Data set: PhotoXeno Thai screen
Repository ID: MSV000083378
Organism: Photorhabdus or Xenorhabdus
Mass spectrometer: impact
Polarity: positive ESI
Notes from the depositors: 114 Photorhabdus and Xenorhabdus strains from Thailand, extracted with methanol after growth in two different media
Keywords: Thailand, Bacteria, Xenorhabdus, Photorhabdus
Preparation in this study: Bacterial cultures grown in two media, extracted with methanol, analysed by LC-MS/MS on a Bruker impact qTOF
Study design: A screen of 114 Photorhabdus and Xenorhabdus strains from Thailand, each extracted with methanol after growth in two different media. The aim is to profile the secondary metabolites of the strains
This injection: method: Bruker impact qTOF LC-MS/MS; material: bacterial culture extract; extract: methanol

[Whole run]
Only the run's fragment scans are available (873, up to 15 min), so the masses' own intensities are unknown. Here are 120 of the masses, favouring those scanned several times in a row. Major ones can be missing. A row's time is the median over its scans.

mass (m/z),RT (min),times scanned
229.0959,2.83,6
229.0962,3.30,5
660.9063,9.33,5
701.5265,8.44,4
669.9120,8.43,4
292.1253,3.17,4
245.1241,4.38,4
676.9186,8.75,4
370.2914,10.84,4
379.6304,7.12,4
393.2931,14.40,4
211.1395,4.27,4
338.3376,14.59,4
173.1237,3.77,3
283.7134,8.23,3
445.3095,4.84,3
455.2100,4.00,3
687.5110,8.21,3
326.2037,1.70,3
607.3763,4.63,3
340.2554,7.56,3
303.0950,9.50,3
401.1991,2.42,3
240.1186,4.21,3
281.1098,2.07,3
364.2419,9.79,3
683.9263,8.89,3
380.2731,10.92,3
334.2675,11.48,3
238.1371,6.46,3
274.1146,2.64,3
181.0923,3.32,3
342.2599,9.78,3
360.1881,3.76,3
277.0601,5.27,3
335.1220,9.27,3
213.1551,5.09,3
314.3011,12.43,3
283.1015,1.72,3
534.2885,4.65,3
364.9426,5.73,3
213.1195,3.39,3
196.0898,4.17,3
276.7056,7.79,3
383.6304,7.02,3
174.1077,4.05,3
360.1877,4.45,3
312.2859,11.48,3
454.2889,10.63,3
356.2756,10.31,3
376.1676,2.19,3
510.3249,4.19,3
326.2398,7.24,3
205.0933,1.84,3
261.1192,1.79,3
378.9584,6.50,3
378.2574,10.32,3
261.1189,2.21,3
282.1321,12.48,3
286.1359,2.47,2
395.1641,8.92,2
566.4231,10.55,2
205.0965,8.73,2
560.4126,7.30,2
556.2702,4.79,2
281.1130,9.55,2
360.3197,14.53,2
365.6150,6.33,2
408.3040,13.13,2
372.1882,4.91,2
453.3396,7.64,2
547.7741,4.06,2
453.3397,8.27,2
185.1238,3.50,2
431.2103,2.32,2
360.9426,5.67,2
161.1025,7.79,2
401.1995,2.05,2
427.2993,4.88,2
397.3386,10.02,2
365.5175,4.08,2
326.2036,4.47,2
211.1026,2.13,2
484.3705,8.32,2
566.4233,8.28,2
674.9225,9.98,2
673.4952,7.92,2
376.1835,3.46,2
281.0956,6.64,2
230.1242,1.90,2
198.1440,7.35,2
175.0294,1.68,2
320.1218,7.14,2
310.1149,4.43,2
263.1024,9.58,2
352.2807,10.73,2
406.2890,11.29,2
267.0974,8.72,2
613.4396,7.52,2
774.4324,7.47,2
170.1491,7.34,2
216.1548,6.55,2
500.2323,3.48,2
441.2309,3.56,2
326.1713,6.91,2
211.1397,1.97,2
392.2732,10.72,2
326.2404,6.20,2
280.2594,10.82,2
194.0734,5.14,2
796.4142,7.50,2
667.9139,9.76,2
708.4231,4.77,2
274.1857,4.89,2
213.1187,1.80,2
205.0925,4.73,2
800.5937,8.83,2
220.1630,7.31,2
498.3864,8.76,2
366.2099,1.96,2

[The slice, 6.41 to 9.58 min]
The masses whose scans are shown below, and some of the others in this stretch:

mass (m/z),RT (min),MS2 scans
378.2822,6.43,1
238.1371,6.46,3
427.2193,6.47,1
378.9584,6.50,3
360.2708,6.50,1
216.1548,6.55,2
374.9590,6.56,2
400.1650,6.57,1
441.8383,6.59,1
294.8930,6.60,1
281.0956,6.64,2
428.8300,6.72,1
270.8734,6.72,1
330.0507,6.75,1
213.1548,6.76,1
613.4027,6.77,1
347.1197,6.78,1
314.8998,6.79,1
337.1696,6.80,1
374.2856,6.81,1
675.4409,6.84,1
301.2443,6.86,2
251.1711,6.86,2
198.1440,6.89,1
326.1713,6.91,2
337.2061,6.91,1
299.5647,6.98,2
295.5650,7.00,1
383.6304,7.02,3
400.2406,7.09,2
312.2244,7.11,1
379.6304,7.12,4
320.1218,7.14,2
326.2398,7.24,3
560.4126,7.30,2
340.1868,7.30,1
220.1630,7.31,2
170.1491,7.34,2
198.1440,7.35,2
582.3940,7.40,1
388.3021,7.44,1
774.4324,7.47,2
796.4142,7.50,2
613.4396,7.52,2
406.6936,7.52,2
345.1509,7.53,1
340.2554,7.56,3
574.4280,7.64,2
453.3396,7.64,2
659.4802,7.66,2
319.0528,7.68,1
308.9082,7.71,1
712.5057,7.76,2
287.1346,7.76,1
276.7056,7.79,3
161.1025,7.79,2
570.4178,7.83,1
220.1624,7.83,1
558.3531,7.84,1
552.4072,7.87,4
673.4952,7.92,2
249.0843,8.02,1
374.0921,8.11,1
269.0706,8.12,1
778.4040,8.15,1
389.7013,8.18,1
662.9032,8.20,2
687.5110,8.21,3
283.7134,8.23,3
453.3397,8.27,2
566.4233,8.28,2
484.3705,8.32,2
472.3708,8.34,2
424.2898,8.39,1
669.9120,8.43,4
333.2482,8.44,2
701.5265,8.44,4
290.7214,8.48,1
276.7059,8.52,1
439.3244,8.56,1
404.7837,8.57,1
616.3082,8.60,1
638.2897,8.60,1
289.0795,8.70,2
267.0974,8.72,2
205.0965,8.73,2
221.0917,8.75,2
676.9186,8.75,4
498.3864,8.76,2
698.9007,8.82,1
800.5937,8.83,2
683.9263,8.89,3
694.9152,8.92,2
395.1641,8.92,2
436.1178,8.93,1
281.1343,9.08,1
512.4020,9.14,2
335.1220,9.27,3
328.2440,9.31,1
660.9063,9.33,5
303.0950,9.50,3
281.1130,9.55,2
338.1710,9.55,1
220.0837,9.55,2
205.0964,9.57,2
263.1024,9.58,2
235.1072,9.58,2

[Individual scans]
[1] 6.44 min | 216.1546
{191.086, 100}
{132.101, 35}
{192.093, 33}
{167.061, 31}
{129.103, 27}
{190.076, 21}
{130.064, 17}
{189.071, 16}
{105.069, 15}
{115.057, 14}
Formula: undetermined. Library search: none.

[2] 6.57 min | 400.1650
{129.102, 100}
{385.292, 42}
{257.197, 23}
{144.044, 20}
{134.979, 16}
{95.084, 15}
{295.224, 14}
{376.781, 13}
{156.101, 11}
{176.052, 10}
Formula: undetermined. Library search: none.

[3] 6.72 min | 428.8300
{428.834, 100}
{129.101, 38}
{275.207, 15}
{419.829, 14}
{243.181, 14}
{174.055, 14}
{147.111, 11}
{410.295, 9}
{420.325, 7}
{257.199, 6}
By mass alone: 147.111 C6H15N2O2+. Formula: undetermined. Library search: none.

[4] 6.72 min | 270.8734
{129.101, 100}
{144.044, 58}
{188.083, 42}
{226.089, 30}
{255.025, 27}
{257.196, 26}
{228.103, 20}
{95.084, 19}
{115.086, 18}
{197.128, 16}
Formula: undetermined. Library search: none.

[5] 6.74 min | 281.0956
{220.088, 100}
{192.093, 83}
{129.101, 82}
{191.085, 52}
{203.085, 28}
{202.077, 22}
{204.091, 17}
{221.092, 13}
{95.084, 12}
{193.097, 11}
Likely calcium adduct ion: CaC14H22OCl+.

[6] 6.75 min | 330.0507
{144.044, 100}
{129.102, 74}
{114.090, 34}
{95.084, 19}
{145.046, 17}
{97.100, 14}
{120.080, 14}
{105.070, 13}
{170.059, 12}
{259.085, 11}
The ion is C15H12N3O4S+. This scan alone may not settle the call. Much of the strong signal is not assigned to this ion.

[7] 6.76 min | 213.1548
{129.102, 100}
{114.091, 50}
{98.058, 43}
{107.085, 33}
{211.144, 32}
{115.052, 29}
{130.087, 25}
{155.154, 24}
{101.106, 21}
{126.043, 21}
By mass alone: 101.106 C5H13N2+. Formula: undetermined. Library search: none.

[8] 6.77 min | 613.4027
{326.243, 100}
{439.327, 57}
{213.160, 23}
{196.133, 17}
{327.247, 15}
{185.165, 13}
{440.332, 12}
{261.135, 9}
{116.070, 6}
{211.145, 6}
Tentative composition C33H53N6O5+.
Possible structures for C33H52N6O5 [M+H]+ (probability):
- CNC(C(=O)NC(C(=O)N(C)C(C(=O)N(C)C(C(=O)NCC(=O)c1c[nH]c2ccccc12)C(C)C)C(C)C)C(C)C)C(C)C (in silico) 12%
- not listed 88%

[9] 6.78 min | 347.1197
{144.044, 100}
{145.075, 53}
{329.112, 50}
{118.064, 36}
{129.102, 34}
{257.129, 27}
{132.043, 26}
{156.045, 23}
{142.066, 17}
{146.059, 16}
Likely calcium adduct ion: CaC17H25NO2S+.

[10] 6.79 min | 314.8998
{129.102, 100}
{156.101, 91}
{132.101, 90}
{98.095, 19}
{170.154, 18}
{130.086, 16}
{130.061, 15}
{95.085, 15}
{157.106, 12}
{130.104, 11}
By mass alone: 98.095 C6H12N+. Formula: undetermined. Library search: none.

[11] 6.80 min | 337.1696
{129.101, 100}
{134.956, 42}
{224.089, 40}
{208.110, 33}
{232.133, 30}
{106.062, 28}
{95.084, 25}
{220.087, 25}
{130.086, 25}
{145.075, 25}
Formula: undetermined. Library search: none.

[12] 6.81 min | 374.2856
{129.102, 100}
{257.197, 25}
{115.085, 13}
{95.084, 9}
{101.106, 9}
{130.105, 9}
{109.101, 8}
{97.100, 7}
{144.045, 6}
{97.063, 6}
By mass alone: 115.085 C5H11N2O+, 101.106 C5H13N2+, 97.100 C7H13+. Formula: undetermined. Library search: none.

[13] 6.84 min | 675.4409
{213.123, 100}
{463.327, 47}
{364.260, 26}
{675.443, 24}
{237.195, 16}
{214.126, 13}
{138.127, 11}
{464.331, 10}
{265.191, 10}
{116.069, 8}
By mass alone: 138.127 C9H16N+, 116.069 C5H10NO2+. Formula: undetermined. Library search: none.

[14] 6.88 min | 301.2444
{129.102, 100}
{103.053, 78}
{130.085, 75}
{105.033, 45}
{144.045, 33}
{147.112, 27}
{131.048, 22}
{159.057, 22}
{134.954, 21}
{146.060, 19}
C16H33N2O3+; most likely C16H32N2O3 as [M+H]+. No structure assigned. This scan alone may not settle the call.
Possible structures for C16H32N2O3 [M+H]+ (probability):
- Lys-C10:0, CCCCCCCCCC(=O)NC(CCCCN)C(=O)O 29%
- not listed 71%

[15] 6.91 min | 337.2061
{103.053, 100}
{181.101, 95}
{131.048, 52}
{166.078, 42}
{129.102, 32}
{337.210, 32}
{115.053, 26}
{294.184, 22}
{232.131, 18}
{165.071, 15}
Formula: undetermined. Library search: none.

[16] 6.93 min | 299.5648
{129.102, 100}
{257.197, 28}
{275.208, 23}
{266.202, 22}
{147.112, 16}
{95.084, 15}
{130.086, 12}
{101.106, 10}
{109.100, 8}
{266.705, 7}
Formula: undetermined. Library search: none.

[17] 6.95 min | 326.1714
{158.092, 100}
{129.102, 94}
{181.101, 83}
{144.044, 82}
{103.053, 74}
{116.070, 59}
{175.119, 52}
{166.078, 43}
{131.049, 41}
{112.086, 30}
By mass alone: 116.070 C5H10NO2+. Formula: undetermined. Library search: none.

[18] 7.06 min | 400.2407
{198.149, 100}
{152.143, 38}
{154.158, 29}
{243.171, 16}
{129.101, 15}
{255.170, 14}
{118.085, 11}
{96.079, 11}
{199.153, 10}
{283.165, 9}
By mass alone: 154.158 C10H20N+, 118.085 C5H12NO2+. Candidate ion formulas, none certain: C19H34N3O6+ 0.17. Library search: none.

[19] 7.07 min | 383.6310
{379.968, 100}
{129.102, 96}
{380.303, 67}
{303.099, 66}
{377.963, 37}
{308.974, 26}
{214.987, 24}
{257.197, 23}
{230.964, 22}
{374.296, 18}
Formula: undetermined. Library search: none.

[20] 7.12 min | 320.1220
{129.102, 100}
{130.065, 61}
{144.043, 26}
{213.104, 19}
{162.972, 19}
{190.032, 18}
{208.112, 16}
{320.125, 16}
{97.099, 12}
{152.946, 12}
By mass alone: 97.099 C7H13+. Formula: undetermined. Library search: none.

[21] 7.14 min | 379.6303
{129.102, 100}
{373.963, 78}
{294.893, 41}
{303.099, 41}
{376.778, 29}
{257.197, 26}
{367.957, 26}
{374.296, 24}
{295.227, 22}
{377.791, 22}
Formula: undetermined. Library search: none.

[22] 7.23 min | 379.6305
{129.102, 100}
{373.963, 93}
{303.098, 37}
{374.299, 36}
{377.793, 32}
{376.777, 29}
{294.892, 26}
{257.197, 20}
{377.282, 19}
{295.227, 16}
Formula: undetermined. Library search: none.

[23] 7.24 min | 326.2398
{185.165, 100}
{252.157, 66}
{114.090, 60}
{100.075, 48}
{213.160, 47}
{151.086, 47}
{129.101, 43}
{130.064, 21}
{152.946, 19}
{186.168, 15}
Tentative composition C17H32N3O3+. Possibly formed in the source.

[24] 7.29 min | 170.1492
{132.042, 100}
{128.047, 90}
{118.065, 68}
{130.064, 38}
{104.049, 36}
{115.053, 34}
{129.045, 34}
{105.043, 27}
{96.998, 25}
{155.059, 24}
Formula: undetermined. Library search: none.

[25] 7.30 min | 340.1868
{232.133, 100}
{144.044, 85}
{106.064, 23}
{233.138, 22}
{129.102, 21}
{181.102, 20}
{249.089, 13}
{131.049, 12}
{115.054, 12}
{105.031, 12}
Tentative composition C21H26NO3+. This scan alone may not settle the call.

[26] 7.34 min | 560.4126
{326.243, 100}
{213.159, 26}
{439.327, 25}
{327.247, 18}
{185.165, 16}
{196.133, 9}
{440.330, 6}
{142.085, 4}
[M+H]+ of C31H53N5O4; a weak lead is CNC(C(=O)NC(C(=O)N(C)C(C(=O)N(C)C(C(=O)NCCc1ccccc1)C(C)C)C(C)C)C(C)C)C(C)C or something close to it.

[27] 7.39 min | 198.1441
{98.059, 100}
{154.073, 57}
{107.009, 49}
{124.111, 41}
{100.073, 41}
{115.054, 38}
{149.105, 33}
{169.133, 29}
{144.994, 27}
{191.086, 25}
Formula: undetermined. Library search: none.

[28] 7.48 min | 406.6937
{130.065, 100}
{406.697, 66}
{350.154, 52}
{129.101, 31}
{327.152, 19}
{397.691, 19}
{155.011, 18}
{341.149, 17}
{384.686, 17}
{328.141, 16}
Formula: undetermined. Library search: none.

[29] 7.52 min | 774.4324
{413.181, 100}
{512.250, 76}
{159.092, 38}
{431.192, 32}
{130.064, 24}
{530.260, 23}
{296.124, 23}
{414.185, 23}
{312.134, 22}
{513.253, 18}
C38H60N7O10+; most likely C38H59N7O10 as [M+H]+. No structure assigned.

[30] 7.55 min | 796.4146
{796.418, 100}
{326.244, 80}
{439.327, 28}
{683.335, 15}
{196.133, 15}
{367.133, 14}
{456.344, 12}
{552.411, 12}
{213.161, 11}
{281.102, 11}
Appears at about the same time as scan 29, and together they fit one molecule, C38H59N7O10, as [M+H]+ there and [M+Na]+ here. That would make the ion C38H59N7NaO10+.

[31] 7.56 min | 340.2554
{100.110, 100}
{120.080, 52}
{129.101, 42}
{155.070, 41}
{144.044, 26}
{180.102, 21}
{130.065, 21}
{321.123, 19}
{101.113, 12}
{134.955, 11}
Tentative composition C18H34N3O3+. Possibly formed in the source.

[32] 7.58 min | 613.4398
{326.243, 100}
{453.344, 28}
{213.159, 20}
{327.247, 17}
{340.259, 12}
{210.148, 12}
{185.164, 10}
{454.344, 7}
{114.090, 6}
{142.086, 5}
[M+H]+ of C34H56N6O4; a weak lead is CNC(C(=O)N(C)C(C(=O)N(C)C(C(=O)N(C)C(C(=O)NCCc1c[nH]c2ccccc12)C(C)C)C(C)C)C(C)C)C(C)C or something close to it. Likely class: Carboxylic acids and derivatives.

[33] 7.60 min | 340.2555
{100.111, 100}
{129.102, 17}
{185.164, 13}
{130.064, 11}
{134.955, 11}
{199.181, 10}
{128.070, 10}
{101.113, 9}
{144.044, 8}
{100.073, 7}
Tentative composition C18H34N3O3+. Possibly formed in the source.

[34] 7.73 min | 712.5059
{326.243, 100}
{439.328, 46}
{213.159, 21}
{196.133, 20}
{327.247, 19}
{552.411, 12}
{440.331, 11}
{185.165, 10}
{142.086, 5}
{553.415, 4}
Peaks explained: 213.159 C11H21N2O2+, 196.133 C11H18NO2+, 185.165 C10H21N2O+, 142.086 C7H12NO2+. [M+H]+ of C39H65N7O5; a weak lead is Rhabdopeptide J, CNC(C(=O)NC(C(=O)N(C)C(C(=O)N(C)C(C(=O)N(C)C(C(=O)NCCc1c[nH]c2ccccc12)C(C)C)C(C)C)C(C)C)C(C)C)C(C)C or something close to it. Likely class: Carboxylic acids and derivatives.
Possible structures for C39H65N7O5 [M+H]+ (probability):
- Rhabdopeptide J, CNC(C(=O)NC(C(=O)N(C)C(C(=O)N(C)C(C(=O)N(C)C(C(=O)NCCc1c[nH]c2ccccc12)C(C)C)C(C)C)C(C)C)C(C)C)C(C)C 37%
- CC(C)C(N)C(=O)N(C)C(C(=O)N(C)C(C(=O)N(C)C(C(=O)N(C)C(C(=O)NCCc1c[nH]c2ccccc12)C(C)C)C(C)C)C(C)C)C(C)C (in silico) 3%
- not listed 60%

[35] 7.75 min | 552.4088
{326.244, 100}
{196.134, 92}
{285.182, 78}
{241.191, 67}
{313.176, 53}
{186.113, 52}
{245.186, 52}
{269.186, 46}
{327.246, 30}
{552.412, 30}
Tentative composition C29H54N5O5+. Another ion of the same compound would help confirm this.

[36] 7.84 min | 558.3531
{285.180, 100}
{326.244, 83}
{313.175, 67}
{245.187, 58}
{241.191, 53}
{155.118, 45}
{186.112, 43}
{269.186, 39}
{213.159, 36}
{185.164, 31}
Formula: undetermined. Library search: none.

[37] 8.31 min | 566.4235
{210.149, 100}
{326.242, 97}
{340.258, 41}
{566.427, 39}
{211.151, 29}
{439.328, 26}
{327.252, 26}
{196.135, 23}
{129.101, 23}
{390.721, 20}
Formula: undetermined. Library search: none.

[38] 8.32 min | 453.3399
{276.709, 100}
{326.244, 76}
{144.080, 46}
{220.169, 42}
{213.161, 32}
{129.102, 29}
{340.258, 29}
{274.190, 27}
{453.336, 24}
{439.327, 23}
Formula: undetermined. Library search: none.

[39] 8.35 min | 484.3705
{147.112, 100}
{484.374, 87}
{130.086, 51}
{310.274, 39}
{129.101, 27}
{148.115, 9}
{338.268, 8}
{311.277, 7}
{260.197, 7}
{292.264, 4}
Fragment formulas: 147.112 C6H15N2O2+, 130.086 C6H12NO2+. C26H50N3O5+; most likely C26H49N3O5 as [M+H]+. No structure assigned.

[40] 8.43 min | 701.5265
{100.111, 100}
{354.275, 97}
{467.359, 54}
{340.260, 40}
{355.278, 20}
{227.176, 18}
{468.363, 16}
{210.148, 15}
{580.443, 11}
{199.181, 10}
Peaks explained: 210.148 C12H20NO2+, 199.181 C11H23N2O+, 100.111 C6H14N+. Likely Rhabdopeptide 700.5, CNC(C(=O)N(C)C(CC(C)C)C(=O)N(C)C(C(=O)N(C)C(C(=O)N(C)C(C(=O)NCCc1ccccc1)C(C)C)C(C)C)C(C)C)C(C)C or a close isomer (C39H68N6O5, [M+H]+).

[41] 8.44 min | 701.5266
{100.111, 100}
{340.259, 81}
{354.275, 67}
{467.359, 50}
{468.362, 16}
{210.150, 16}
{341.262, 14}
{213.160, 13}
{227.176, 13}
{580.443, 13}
Likely Rhabdopeptide 700.5, CNC(C(=O)N(C)C(CC(C)C)C(=O)N(C)C(C(=O)N(C)C(C(=O)N(C)C(C(=O)NCCc1ccccc1)C(C)C)C(C)C)C(C)C)C(C)C or a close isomer (C39H68N6O5, [M+H]+). Likely class: Carboxylic acids and derivatives.

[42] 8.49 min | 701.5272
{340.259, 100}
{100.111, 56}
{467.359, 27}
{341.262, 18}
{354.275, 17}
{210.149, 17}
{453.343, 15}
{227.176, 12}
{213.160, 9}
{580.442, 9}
Assigned ions: 213.160 C11H21N2O2+, 210.149 C12H20NO2+, 100.111 C6H14N+. Likely Rhabdopeptide 700.5, CNC(C(=O)N(C)C(CC(C)C)C(=O)N(C)C(C(=O)N(C)C(C(=O)N(C)C(C(=O)NCCc1ccccc1)C(C)C)C(C)C)C(C)C)C(C)C or a close isomer (C39H68N6O5, [M+H]+). Likely class: Carboxylic acids and derivatives.

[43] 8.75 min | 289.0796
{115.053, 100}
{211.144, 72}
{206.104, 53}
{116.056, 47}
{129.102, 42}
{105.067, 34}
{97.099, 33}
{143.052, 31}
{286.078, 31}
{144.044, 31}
By mass alone: 97.099 C7H13+. Formula: undetermined. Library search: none.

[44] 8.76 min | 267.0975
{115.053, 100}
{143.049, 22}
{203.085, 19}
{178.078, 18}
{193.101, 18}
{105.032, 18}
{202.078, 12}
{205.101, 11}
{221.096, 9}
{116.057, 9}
Tentative composition C17H15O3+. This scan alone may not settle the call.

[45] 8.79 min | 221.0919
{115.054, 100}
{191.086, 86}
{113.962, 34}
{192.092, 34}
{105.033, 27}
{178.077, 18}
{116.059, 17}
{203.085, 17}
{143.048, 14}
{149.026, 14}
C16H13O+; most likely C16H12O as [M+H]+. No structure assigned.
Possible structures for C16H12O [M+H]+ (probability):
- 2,5-diphenylfuran, c1ccc(-c2ccc(-c3ccccc3)o2)cc1 14%
- 2-benzylidene-3H-inden-1-one, O=C1C(=Cc2ccccc2)Cc2ccccc21 10%
- 2,4-diphenylfuran, c1ccc(-c2coc(-c3ccccc3)c2)cc1 5%
- not listed 71%

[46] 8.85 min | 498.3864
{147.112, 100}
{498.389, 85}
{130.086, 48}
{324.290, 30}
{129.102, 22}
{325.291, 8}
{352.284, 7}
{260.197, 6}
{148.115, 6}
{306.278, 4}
Assigned ions: 324.290 C20H38NO2+, 147.112 C6H15N2O2+, 130.086 C6H12NO2+. C27H52N3O5+; most likely C27H51N3O5 as [M+H]+. No structure assigned.

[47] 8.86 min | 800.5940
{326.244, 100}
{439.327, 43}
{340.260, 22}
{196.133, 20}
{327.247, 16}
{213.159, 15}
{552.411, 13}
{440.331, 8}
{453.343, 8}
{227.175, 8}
C44H78N7O6+; most likely C44H77N7O6 as [M+H]+. No structure assigned. Likely class: Carboxylic acids and derivatives.
Possible structures for C44H77N7O6 [M+H]+ (probability):
- CNC(C(=O)NC(C(=O)N(C)C(C(=O)N(C)C(C(=O)N(C)C(C(=O)N(C)C(CC(C)C)C(=O)NCCc1ccccc1)C(C)C)C(C)C)C(C)C)C(C)C)C(C)C (in silico) 12%
- Rhabdopeptide 5, CNC(CC(C)C)C(=O)N(C)C(C(=O)NC(C(=O)N(C)C(C(=O)N(C)C(C(=O)N(C)C(C(=O)NCCc1ccccc1)C(C)C)C(C)C)C(C)C)C(C)C)C(C)C 6%
- not listed 82%

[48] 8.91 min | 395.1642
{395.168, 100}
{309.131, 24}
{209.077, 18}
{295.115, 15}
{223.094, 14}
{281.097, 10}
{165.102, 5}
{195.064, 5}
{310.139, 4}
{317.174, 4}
Tentative composition C18H28NaO8+. This scan alone may not settle the call.

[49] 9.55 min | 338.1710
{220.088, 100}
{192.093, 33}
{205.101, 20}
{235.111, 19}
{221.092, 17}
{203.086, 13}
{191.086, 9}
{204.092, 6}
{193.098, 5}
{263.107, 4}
Candidate ion formulas, none certain: C14H29NO6P+ 0.34. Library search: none.

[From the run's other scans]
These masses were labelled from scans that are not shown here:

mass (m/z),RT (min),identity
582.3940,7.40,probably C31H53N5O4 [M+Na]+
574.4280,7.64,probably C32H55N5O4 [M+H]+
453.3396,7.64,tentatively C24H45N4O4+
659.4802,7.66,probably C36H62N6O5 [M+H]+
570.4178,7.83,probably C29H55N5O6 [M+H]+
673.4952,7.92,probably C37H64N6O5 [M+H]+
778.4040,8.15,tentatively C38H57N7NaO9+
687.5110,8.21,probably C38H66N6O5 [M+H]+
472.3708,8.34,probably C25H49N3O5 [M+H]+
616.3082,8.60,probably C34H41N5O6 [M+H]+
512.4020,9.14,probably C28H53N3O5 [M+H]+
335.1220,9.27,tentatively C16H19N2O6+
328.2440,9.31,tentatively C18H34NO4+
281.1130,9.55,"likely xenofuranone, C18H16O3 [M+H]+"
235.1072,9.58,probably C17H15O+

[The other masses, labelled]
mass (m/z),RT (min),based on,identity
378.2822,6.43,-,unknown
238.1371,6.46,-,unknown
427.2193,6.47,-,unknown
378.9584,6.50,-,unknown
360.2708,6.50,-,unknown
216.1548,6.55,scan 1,unknown
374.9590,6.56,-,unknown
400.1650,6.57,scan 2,unknown
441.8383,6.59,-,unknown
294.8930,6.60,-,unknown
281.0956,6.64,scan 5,probably a calcium adduct ion
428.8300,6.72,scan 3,unknown
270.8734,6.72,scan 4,unknown
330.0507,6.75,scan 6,probably C15H12N3O4S+ (the spectrum may be mixed)
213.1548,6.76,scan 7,unknown
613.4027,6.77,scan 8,tentatively C33H53N6O5+
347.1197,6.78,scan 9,probably a calcium adduct ion
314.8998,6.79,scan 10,unknown
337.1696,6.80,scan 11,unknown
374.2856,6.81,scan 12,unknown
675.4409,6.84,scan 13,unknown
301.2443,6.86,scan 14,probably C16H32N2O3 [M+H]+
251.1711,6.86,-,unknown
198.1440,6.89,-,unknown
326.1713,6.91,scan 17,unknown
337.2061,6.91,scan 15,unknown
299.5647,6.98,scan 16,unknown
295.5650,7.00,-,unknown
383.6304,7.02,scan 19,unknown
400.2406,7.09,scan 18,unknown
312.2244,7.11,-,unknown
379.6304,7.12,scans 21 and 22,unknown
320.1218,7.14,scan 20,unknown
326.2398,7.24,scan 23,tentatively C17H32N3O3+
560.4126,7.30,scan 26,"tentatively CNC(C(=O)NC(C(=O)N(C)C(C(=O)N(C)C(C(=O)NCCc1ccccc1)C(C)C)C(C)C)C(C)C)C(C)C or an isomer, C31H53N5O4 [M+H]+"
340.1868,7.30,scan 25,tentatively C21H26NO3+
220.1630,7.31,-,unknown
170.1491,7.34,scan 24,unknown
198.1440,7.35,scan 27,unknown
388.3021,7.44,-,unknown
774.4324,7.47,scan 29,probably C38H59N7O10 [M+H]+
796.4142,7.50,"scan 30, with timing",probably [M+Na]+ of the molecule that gives 774.4324 (C38H59N7O10)
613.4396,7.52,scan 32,"tentatively CNC(C(=O)N(C)C(C(=O)N(C)C(C(=O)N(C)C(C(=O)NCCc1c[nH]c2ccccc12)C(C)C)C(C)C)C(C)C)C(C)C or an isomer, C34H56N6O4 [M+H]+"
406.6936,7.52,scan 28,unknown
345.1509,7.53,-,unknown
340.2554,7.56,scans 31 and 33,tentatively C18H34N3O3+
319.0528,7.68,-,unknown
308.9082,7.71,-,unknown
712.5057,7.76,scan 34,"tentatively Rhabdopeptide J or an isomer, C39H65N7O5 [M+H]+"
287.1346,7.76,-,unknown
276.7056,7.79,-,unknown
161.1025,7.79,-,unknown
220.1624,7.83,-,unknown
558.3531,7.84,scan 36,unknown
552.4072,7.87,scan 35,tentatively C29H54N5O5+
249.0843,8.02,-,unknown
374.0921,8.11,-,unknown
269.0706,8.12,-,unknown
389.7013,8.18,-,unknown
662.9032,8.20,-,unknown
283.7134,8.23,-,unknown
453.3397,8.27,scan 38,unknown
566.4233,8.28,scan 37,unknown
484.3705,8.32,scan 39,probably C26H49N3O5 [M+H]+
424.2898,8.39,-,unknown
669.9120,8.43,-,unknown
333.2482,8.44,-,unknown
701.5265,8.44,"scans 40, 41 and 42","likely Rhabdopeptide 700.5 or an isomer, C39H68N6O5 [M+H]+"
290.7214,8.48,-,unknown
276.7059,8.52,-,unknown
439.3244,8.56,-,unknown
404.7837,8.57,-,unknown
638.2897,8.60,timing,probably [M+Na]+ of the molecule that gives 616.3082 (C34H41N5O6)
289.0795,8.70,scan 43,unknown
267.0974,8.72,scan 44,tentatively C17H15O3+
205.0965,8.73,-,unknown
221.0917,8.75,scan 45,probably C16H12O [M+H]+
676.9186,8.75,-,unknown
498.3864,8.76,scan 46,probably C27H51N3O5 [M+H]+
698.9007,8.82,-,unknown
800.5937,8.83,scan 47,probably C44H77N7O6 [M+H]+
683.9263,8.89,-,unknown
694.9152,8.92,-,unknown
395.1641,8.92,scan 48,tentatively C18H28NaO8+
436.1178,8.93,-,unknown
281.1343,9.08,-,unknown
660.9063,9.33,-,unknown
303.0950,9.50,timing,probably [M+Na]+ of the molecule that gives 281.1130 (likely xenofuranone)
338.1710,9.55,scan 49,unknown
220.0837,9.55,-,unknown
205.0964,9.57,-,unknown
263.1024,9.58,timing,probably [M+H-H2O]+ of the molecule that gives 281.1130 (likely xenofuranone)

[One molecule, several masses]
- At 7.47 min, 2 masses probably come from one molecule, C38H59N7O10: 774.4324 [M+H]+ and 796.4142 [M+Na]+.
- At 8.60 min, 2 masses probably come from one molecule, C34H41N5O6: 616.3082 [M+H]+ and 638.2897 [M+Na]+.
- At 9.55 min, 3 masses probably come from one molecule, likely xenofuranone (C18H16O3): 281.1130 [M+H]+, 303.0950 [M+Na]+ and 263.1024 [M+H-H2O]+.